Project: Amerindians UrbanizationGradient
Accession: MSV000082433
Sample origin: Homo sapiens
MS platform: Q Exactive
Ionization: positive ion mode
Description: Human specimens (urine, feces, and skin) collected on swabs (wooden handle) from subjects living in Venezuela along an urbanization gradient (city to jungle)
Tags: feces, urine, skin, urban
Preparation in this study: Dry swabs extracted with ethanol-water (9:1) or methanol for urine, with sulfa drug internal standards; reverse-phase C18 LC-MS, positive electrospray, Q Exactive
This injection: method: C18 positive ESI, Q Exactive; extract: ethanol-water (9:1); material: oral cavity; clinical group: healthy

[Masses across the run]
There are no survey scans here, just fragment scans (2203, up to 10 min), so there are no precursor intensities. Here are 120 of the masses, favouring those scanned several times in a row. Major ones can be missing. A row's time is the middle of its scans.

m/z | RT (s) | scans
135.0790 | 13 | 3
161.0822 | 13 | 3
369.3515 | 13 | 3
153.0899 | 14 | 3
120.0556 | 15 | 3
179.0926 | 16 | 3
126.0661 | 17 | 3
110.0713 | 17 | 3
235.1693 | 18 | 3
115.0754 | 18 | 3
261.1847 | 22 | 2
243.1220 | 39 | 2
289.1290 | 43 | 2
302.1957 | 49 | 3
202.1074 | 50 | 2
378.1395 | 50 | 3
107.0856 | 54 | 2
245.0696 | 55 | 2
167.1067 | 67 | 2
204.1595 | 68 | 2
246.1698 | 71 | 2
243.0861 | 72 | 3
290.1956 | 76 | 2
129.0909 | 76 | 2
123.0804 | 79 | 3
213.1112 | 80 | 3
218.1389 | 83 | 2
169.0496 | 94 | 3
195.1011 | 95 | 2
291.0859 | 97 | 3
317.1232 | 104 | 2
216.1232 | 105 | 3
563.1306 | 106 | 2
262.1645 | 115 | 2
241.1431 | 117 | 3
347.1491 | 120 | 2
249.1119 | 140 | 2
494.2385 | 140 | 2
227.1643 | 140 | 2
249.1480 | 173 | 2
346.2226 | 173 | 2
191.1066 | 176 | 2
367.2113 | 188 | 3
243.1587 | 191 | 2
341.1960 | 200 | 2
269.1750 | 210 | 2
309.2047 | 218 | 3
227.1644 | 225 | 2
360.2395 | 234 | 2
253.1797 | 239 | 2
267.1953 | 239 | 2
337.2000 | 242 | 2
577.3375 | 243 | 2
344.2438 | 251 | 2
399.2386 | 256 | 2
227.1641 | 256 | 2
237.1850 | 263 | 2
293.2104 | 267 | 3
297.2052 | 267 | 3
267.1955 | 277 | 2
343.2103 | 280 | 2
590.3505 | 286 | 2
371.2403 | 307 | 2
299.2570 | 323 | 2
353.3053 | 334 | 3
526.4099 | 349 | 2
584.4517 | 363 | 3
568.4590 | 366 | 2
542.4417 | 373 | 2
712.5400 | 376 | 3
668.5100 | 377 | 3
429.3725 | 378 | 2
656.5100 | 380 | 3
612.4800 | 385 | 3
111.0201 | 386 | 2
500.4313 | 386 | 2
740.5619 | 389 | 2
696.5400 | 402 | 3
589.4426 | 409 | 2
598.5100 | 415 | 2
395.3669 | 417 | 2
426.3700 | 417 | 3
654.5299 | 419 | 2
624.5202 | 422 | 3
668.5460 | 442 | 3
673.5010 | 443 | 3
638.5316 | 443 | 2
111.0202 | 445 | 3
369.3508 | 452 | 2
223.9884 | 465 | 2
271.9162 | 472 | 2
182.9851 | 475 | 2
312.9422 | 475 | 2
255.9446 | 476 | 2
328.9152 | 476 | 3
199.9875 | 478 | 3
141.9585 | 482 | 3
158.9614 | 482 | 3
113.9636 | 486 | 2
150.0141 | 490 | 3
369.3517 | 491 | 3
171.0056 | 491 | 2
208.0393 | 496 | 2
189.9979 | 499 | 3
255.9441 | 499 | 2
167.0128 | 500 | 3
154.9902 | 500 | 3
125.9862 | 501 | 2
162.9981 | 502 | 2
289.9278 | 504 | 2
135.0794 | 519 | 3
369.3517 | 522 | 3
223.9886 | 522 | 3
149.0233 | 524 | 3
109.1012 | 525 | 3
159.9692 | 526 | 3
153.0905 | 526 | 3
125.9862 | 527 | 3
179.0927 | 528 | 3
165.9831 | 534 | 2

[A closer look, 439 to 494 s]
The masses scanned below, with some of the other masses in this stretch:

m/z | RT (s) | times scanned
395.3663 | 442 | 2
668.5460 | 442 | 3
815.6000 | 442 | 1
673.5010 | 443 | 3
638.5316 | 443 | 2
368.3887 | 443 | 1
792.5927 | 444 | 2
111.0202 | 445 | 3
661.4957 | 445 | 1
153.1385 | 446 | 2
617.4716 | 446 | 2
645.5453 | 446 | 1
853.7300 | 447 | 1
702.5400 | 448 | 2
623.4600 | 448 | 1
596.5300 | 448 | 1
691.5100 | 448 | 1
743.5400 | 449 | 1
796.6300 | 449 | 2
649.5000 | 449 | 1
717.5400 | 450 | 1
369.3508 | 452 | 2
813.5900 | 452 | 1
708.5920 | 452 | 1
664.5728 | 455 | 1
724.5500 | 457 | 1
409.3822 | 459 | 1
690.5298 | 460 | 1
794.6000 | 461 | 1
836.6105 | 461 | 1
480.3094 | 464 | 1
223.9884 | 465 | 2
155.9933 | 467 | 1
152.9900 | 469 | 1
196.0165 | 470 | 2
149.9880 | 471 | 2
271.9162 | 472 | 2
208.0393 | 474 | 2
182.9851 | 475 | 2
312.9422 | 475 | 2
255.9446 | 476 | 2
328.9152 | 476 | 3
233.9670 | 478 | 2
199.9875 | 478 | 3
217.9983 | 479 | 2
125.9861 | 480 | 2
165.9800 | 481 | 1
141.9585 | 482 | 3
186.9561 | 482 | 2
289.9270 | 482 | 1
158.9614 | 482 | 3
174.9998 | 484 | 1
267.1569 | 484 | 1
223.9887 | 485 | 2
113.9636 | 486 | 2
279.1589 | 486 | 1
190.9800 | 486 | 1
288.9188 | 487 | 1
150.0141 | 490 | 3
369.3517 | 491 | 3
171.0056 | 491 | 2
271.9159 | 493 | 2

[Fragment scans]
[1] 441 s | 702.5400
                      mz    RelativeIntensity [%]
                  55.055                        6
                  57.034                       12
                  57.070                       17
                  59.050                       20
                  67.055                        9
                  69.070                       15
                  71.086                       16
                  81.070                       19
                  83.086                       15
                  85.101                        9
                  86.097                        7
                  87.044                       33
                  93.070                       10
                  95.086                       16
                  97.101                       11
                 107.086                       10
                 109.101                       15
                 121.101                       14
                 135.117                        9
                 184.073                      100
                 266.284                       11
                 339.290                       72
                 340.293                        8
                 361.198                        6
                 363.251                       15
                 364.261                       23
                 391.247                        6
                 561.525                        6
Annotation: The ion is C39H77NO7P+.
Assigned peaks: m/z 561.525 C37H69O3+; m/z 363.251 C22H35O4+; m/z 339.290 C21H39O3+; m/z 266.284 C18H36N+; m/z 184.073 C5H15NO4P+; m/z 135.117 C10H15+; m/z 109.101 C8H13+; m/z 107.086 C8H11+; m/z 97.101 C7H13+; m/z 95.086 C7H11+; m/z 93.070 C7H9+; m/z 87.044 C4H7O2+; m/z 86.097 C5H12N+; m/z 85.101 C6H13+; m/z 83.086 C6H11+; m/z 81.070 C6H9+; m/z 71.086 C5H11+; m/z 69.070 C5H9+; m/z 67.055 C5H7+; m/z 59.050 C3H7O+; m/z 57.070 C4H9+; m/z 57.034 C3H5O+; m/z 55.055 C4H7+

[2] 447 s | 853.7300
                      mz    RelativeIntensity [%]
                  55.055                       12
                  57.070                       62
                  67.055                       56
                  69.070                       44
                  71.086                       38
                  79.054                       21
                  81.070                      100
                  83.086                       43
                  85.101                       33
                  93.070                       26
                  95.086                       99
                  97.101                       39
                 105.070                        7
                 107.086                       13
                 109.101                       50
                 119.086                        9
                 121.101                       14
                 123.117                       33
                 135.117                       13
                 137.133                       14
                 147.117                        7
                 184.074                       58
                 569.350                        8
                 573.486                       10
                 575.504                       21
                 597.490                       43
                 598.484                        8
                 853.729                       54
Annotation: Low-mass fragments fit 147.117 C11H15+, 137.133 C10H17+, 135.117 C10H15+, 123.117 C9H15+, 119.086 C9H11+, 109.101 C8H13+, 107.086 C8H11+, 105.070 C8H9+, 97.101 C7H13+, 95.086 C7H11+, 93.070 C7H9+, 85.101 C6H13+, 83.086 C6H11+, 81.070 C6H9+, 79.054 C6H7+, 71.086 C5H11+, 69.070 C5H9+, 67.055 C5H7+, 57.070 C4H9+, 55.055 C4H7+. No formula scored well. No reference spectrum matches.

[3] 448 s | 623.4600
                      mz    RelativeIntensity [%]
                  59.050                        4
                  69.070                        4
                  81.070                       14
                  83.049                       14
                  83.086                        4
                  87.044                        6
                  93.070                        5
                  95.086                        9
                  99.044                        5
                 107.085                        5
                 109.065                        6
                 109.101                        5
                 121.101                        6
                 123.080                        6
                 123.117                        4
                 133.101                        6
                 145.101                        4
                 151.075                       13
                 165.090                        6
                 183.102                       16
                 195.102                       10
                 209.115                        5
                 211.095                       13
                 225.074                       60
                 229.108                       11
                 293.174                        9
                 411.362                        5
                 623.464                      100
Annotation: Tentative composition C38H64NaO5+. Another ion of the same compound would help confirm this.
Assigned peaks: m/z 623.464 C38H64NaO5+ (precursor); m/z 229.108 C11H17O5+; m/z 225.074 C9H14NaO5+; m/z 211.095 C9H16NaO4+; m/z 209.115 C10H18NaO3+; m/z 195.102 C11H15O3+; m/z 183.102 C10H15O3+; m/z 165.090 C10H13O2+; m/z 151.075 C9H11O2+; m/z 145.101 C11H13+; m/z 123.117 C9H15+; m/z 109.101 C8H13+; m/z 109.065 C7H9O+; m/z 107.085 C8H11+; m/z 99.044 C5H7O2+; m/z 95.086 C7H11+; m/z 93.070 C7H9+; m/z 87.044 C4H7O2+; m/z 83.086 C6H11+; m/z 83.049 C5H7O+; m/z 81.070 C6H9+; m/z 69.070 C5H9+; m/z 59.050 C3H7O+

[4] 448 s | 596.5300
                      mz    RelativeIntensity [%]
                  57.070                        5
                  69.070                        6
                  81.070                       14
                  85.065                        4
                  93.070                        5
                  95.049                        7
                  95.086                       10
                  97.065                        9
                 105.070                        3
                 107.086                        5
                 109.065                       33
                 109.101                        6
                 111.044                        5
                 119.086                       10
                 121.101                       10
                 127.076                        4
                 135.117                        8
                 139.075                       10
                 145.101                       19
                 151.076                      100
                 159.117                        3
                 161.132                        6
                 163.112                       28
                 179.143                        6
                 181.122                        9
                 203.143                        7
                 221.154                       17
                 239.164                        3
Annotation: Low-mass fragments fit 161.132 C12H17+, 145.101 C11H13+, 135.117 C10H15+, 119.086 C9H11+, 109.101 C8H13+, 107.086 C8H11+, 95.086 C7H11+, 93.070 C7H9+, 81.070 C6H9+, 69.070 C5H9+. No formula scored well. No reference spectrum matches.

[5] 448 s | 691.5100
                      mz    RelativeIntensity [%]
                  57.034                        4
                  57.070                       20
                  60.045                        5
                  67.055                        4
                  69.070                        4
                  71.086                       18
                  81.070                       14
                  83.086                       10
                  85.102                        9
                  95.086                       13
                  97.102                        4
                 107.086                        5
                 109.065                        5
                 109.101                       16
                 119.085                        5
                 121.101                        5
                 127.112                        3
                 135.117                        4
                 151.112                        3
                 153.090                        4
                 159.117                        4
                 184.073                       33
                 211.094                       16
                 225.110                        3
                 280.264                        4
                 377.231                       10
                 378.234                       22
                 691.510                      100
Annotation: Low-mass fragments fit 159.117 C12H15+, 151.112 C10H15O+, 135.117 C10H15+, 119.085 C9H11+, 109.101 C8H13+, 107.086 C8H11+, 97.102 C7H13+, 95.086 C7H11+, 85.102 C6H13+, 83.086 C6H11+, 81.070 C6H9+, 71.086 C5H11+, 69.070 C5H9+, 67.055 C5H7+, 60.045 C2H6NO+, 57.070 C4H9+, 57.034 C3H5O+. No formula scored well. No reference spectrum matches.

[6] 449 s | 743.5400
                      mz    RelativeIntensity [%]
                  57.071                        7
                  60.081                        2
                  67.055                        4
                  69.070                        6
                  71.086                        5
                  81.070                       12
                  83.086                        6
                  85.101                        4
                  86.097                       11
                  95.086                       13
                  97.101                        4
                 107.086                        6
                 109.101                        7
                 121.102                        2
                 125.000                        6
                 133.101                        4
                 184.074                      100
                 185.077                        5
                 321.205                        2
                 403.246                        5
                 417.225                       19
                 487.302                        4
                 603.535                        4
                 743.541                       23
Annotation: Low-mass fragments fit 109.101 C8H13+, 107.086 C8H11+, 95.086 C7H11+, 86.097 C5H12N+, 83.086 C6H11+, 81.070 C6H9+, 71.086 C5H11+, 69.070 C5H9+, 57.071 C4H9+. No formula scored well. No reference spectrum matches.

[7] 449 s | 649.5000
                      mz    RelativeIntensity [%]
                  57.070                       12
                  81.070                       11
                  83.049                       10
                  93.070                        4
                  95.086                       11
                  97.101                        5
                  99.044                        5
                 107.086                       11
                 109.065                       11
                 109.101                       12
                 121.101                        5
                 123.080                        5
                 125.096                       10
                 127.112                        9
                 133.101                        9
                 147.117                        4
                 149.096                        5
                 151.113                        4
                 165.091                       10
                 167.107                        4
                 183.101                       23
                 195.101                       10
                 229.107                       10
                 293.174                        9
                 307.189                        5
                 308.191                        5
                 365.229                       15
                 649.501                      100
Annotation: Low-mass fragments fit 151.113 C10H15O+, 147.117 C11H15+, 109.101 C8H13+, 107.086 C8H11+, 97.101 C7H13+, 95.086 C7H11+, 93.070 C7H9+, 81.070 C6H9+, 57.070 C4H9+. Ranked ion formulas (unconfirmed): C34H69N2O9+ 0.13. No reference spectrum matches.

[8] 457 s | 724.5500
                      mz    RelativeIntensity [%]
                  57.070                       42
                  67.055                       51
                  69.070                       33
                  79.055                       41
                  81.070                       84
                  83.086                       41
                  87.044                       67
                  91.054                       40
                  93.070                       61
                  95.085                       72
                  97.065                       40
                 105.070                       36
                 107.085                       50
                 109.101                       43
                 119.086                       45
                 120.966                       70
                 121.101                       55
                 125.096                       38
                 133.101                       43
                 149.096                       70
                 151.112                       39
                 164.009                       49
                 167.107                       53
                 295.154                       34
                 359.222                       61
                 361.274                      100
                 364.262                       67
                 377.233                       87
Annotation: Ranked ion formulas (unconfirmed): C45H74NO6+ 0.53. If C45H74NO6+: assigned ions: 377.233 C22H33O5+, 361.274 C23H37O3+, 359.222 C22H31O4+, 295.154 C16H23O5+, 167.107 C10H15O2+, 151.112 C10H15O+, 119.086 C9H11+, 109.101 C8H13+, 107.085 C8H11+, 105.070 C8H9+, 97.065 C6H9O+, 95.085 C7H11+, 93.070 C7H9+, 91.054 C7H7+, 87.044 C4H7O2+, 83.086 C6H11+, 81.070 C6H9+, 79.055 C6H7+, 69.070 C5H9+, 67.055 C5H7+, 57.070 C4H9+. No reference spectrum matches.

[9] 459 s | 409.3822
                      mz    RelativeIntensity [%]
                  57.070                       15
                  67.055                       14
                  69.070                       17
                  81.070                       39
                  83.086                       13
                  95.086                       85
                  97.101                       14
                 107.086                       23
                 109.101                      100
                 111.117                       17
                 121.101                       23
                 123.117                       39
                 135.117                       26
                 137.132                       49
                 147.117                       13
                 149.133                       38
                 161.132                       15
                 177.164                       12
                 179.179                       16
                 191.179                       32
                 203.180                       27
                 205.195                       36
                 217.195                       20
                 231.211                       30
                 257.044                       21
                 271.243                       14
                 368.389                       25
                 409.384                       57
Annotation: The ion is C30H49+.
Assigned peaks: m/z 409.384 C30H49+ (precursor); m/z 271.243 C20H31+; m/z 231.211 C17H27+; m/z 217.195 C16H25+; m/z 205.195 C15H25+; m/z 203.180 C15H23+; m/z 191.179 C14H23+; m/z 179.179 C13H23+; m/z 177.164 C13H21+; m/z 161.132 C12H17+; m/z 149.133 C11H17+; m/z 147.117 C11H15+; m/z 137.132 C10H17+; m/z 135.117 C10H15+; m/z 123.117 C9H15+; m/z 111.117 C8H15+; m/z 109.101 C8H13+; m/z 107.086 C8H11+; m/z 97.101 C7H13+; m/z 95.086 C7H11+; m/z 83.086 C6H11+; m/z 81.070 C6H9+; m/z 69.070 C5H9+; m/z 67.055 C5H7+; m/z 57.070 C4H9+

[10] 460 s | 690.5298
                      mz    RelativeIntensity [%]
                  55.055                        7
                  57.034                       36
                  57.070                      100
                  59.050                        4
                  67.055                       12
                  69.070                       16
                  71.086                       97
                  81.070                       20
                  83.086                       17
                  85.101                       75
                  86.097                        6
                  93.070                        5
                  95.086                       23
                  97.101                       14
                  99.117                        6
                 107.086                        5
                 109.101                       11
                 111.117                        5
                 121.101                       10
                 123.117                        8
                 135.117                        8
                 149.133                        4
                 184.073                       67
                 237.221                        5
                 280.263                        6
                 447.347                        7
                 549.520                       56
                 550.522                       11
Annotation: Low-mass fragments fit 135.117 C10H15+, 123.117 C9H15+, 109.101 C8H13+, 107.086 C8H11+, 99.117 C7H15+, 97.101 C7H13+, 95.086 C7H11+, 86.097 C5H12N+, 85.101 C6H13+, 83.086 C6H11+, 81.070 C6H9+, 71.086 C5H11+, 69.070 C5H9+, 67.055 C5H7+, 57.070 C4H9+, 57.034 C3H5O+, 55.055 C4H7+. No formula scored well. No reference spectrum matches.

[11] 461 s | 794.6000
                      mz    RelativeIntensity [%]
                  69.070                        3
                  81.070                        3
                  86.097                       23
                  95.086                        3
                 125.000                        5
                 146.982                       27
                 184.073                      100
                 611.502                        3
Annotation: Likely formula C46H84NO7P ([M+H]+, ion C46H85NO7P+).
Assigned peaks: m/z 184.073 C5H15NO4P+; m/z 125.000 C2H6O4P+; m/z 86.097 C5H12N+

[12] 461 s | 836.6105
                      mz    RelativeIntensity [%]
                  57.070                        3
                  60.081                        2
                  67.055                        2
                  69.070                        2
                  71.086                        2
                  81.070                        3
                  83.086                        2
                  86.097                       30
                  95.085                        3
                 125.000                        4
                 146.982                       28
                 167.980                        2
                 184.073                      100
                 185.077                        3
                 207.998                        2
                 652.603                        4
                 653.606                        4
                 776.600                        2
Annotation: Tentatively the lipid PC 40:6 (C48H84NO8P, [M+H]+). The selected precursor is its M+2 isotope peak.

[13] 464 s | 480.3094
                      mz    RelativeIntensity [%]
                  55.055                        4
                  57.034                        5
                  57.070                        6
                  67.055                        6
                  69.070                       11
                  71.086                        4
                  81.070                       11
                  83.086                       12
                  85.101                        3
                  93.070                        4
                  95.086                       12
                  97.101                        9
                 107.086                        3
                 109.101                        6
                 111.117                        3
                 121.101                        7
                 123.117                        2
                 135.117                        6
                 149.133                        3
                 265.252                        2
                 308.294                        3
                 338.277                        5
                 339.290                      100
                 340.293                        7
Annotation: lysophosphatidylethanolamine; LPE 18:1; C23H46NO7P; [M+H]+.
Assigned peaks: m/z 339.290 C21H39O3+; m/z 135.117 C10H15+; m/z 109.101 C8H13+; m/z 97.101 C7H13+; m/z 95.086 C7H11+; m/z 83.086 C6H11+; m/z 81.070 C6H9+; m/z 71.086 C5H11+; m/z 69.070 C5H9+; m/z 67.055 C5H7+; m/z 57.070 C4H9+; m/z 57.034 C3H5O+

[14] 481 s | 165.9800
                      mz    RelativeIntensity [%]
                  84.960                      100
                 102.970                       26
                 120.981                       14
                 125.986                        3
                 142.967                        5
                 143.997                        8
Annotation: Reads as inorganic or metal-containing ion.

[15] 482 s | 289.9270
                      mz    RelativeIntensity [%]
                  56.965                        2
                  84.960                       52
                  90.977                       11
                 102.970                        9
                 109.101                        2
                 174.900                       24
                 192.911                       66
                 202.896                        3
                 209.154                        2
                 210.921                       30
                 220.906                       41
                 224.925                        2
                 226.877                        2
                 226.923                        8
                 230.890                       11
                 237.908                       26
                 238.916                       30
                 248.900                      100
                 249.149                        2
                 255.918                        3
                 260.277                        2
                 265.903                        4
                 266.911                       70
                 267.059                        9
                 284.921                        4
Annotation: Reads as inorganic or metal-containing ion.

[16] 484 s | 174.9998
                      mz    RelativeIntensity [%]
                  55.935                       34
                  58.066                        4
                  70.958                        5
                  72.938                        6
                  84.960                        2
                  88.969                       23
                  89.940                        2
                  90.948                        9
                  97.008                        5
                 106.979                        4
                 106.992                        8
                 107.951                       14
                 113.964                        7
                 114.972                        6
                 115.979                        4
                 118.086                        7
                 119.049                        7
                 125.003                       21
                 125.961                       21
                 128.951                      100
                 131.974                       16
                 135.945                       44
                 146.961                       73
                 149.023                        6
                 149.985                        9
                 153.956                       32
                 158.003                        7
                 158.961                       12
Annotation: Reads as inorganic or metal-containing ion.

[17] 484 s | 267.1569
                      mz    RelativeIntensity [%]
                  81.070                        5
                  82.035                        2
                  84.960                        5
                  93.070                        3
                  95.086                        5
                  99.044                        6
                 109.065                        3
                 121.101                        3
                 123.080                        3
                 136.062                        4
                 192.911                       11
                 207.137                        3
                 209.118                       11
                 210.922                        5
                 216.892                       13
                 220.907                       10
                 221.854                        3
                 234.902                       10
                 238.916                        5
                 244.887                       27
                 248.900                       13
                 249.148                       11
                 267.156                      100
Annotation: Tentative composition C13H24NaO4+. The call may need more than this one scan.

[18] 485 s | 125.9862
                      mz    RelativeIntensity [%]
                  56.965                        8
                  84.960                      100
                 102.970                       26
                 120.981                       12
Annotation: Likely calcium adduct ion: CaC3H4NO2+.

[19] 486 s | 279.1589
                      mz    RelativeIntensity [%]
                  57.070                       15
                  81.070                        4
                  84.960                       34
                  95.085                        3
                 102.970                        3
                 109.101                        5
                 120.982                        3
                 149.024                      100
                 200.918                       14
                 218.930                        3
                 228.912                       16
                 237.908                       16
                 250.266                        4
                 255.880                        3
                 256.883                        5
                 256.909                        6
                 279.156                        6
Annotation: Tentatively Dibutyl phthalate, CCCCOC(=O)c1ccccc1C(=O)OCCCC or a related isomer (C16H22O4, [M+H]+).
Assigned peaks: m/z 279.156 C16H23O4+ (precursor); m/z 149.024 C8H5O3+; m/z 109.101 C8H13+; m/z 81.070 C6H9+; m/z 57.070 C4H9+

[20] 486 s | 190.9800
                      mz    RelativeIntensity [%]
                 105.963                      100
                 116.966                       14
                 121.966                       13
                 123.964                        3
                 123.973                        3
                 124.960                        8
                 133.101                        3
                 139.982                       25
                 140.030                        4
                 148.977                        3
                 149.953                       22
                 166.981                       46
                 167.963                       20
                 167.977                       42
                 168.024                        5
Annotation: Reads as inorganic or metal-containing ion.

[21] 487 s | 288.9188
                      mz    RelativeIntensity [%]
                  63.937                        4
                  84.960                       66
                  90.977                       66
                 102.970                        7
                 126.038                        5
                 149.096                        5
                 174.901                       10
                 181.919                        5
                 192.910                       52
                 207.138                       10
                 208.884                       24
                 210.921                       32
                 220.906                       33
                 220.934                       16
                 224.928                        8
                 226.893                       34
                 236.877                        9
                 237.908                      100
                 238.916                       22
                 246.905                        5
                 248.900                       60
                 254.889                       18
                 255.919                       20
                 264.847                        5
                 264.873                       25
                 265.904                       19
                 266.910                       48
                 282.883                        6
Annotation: Reads as inorganic or metal-containing ion.

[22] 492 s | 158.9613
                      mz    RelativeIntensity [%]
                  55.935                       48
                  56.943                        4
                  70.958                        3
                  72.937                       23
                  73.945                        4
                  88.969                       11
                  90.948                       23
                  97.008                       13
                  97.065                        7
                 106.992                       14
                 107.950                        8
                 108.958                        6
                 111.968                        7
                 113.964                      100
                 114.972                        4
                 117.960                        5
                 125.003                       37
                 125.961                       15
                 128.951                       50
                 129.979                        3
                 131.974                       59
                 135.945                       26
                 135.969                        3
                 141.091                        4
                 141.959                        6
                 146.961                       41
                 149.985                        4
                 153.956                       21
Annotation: Reads as salt cluster ion.

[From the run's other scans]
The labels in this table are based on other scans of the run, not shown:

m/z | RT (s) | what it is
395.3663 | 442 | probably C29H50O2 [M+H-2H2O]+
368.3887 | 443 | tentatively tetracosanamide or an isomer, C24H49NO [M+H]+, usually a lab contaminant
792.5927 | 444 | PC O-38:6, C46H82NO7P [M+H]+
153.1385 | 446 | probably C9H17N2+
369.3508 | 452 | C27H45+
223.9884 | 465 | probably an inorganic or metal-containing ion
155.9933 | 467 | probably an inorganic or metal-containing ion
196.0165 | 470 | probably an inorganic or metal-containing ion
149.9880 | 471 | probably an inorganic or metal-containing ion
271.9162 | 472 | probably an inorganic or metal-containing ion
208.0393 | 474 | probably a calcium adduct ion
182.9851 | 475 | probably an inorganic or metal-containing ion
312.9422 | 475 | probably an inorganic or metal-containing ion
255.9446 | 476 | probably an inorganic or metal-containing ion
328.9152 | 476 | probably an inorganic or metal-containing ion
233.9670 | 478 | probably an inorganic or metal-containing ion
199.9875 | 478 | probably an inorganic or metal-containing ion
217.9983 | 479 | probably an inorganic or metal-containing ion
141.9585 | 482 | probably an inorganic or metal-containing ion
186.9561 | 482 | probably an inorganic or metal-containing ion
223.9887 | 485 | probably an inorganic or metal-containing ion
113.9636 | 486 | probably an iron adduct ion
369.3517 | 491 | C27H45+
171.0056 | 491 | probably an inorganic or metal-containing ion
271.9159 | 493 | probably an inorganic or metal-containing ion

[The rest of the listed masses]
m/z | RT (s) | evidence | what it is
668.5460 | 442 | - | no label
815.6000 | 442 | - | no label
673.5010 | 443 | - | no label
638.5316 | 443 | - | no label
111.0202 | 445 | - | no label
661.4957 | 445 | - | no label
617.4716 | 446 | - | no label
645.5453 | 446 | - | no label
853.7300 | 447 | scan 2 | no label
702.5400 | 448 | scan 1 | C39H77NO7P+
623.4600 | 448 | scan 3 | tentatively C38H64NaO5+
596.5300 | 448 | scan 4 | no label
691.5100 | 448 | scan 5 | no label
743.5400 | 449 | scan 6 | no label
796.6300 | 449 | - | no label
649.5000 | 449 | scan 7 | no label
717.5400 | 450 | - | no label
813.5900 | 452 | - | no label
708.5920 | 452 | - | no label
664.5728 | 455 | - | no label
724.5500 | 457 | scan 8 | no label
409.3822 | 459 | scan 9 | C30H49+
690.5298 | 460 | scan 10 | no label
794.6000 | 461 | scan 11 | probably C46H84NO7P [M+H]+
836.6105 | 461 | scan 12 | perhaps an isotope peak of C48H85NO8P+
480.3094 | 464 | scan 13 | LPE 18:1, C23H46NO7P [M+H]+
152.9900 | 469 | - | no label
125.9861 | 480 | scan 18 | probably a calcium adduct ion
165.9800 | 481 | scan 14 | probably an inorganic or metal-containing ion
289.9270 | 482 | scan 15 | probably an inorganic or metal-containing ion
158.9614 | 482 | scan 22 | probably a salt cluster ion
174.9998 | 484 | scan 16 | probably an inorganic or metal-containing ion
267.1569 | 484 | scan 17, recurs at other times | tentatively C13H24NaO4+ (perhaps background, or a peak's tail)
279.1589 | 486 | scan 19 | tentatively Dibutyl phthalate or an isomer, C16H22O4 [M+H]+, usually a lab contaminant
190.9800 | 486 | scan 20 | probably an inorganic or metal-containing ion
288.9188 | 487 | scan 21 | probably an inorganic or metal-containing ion
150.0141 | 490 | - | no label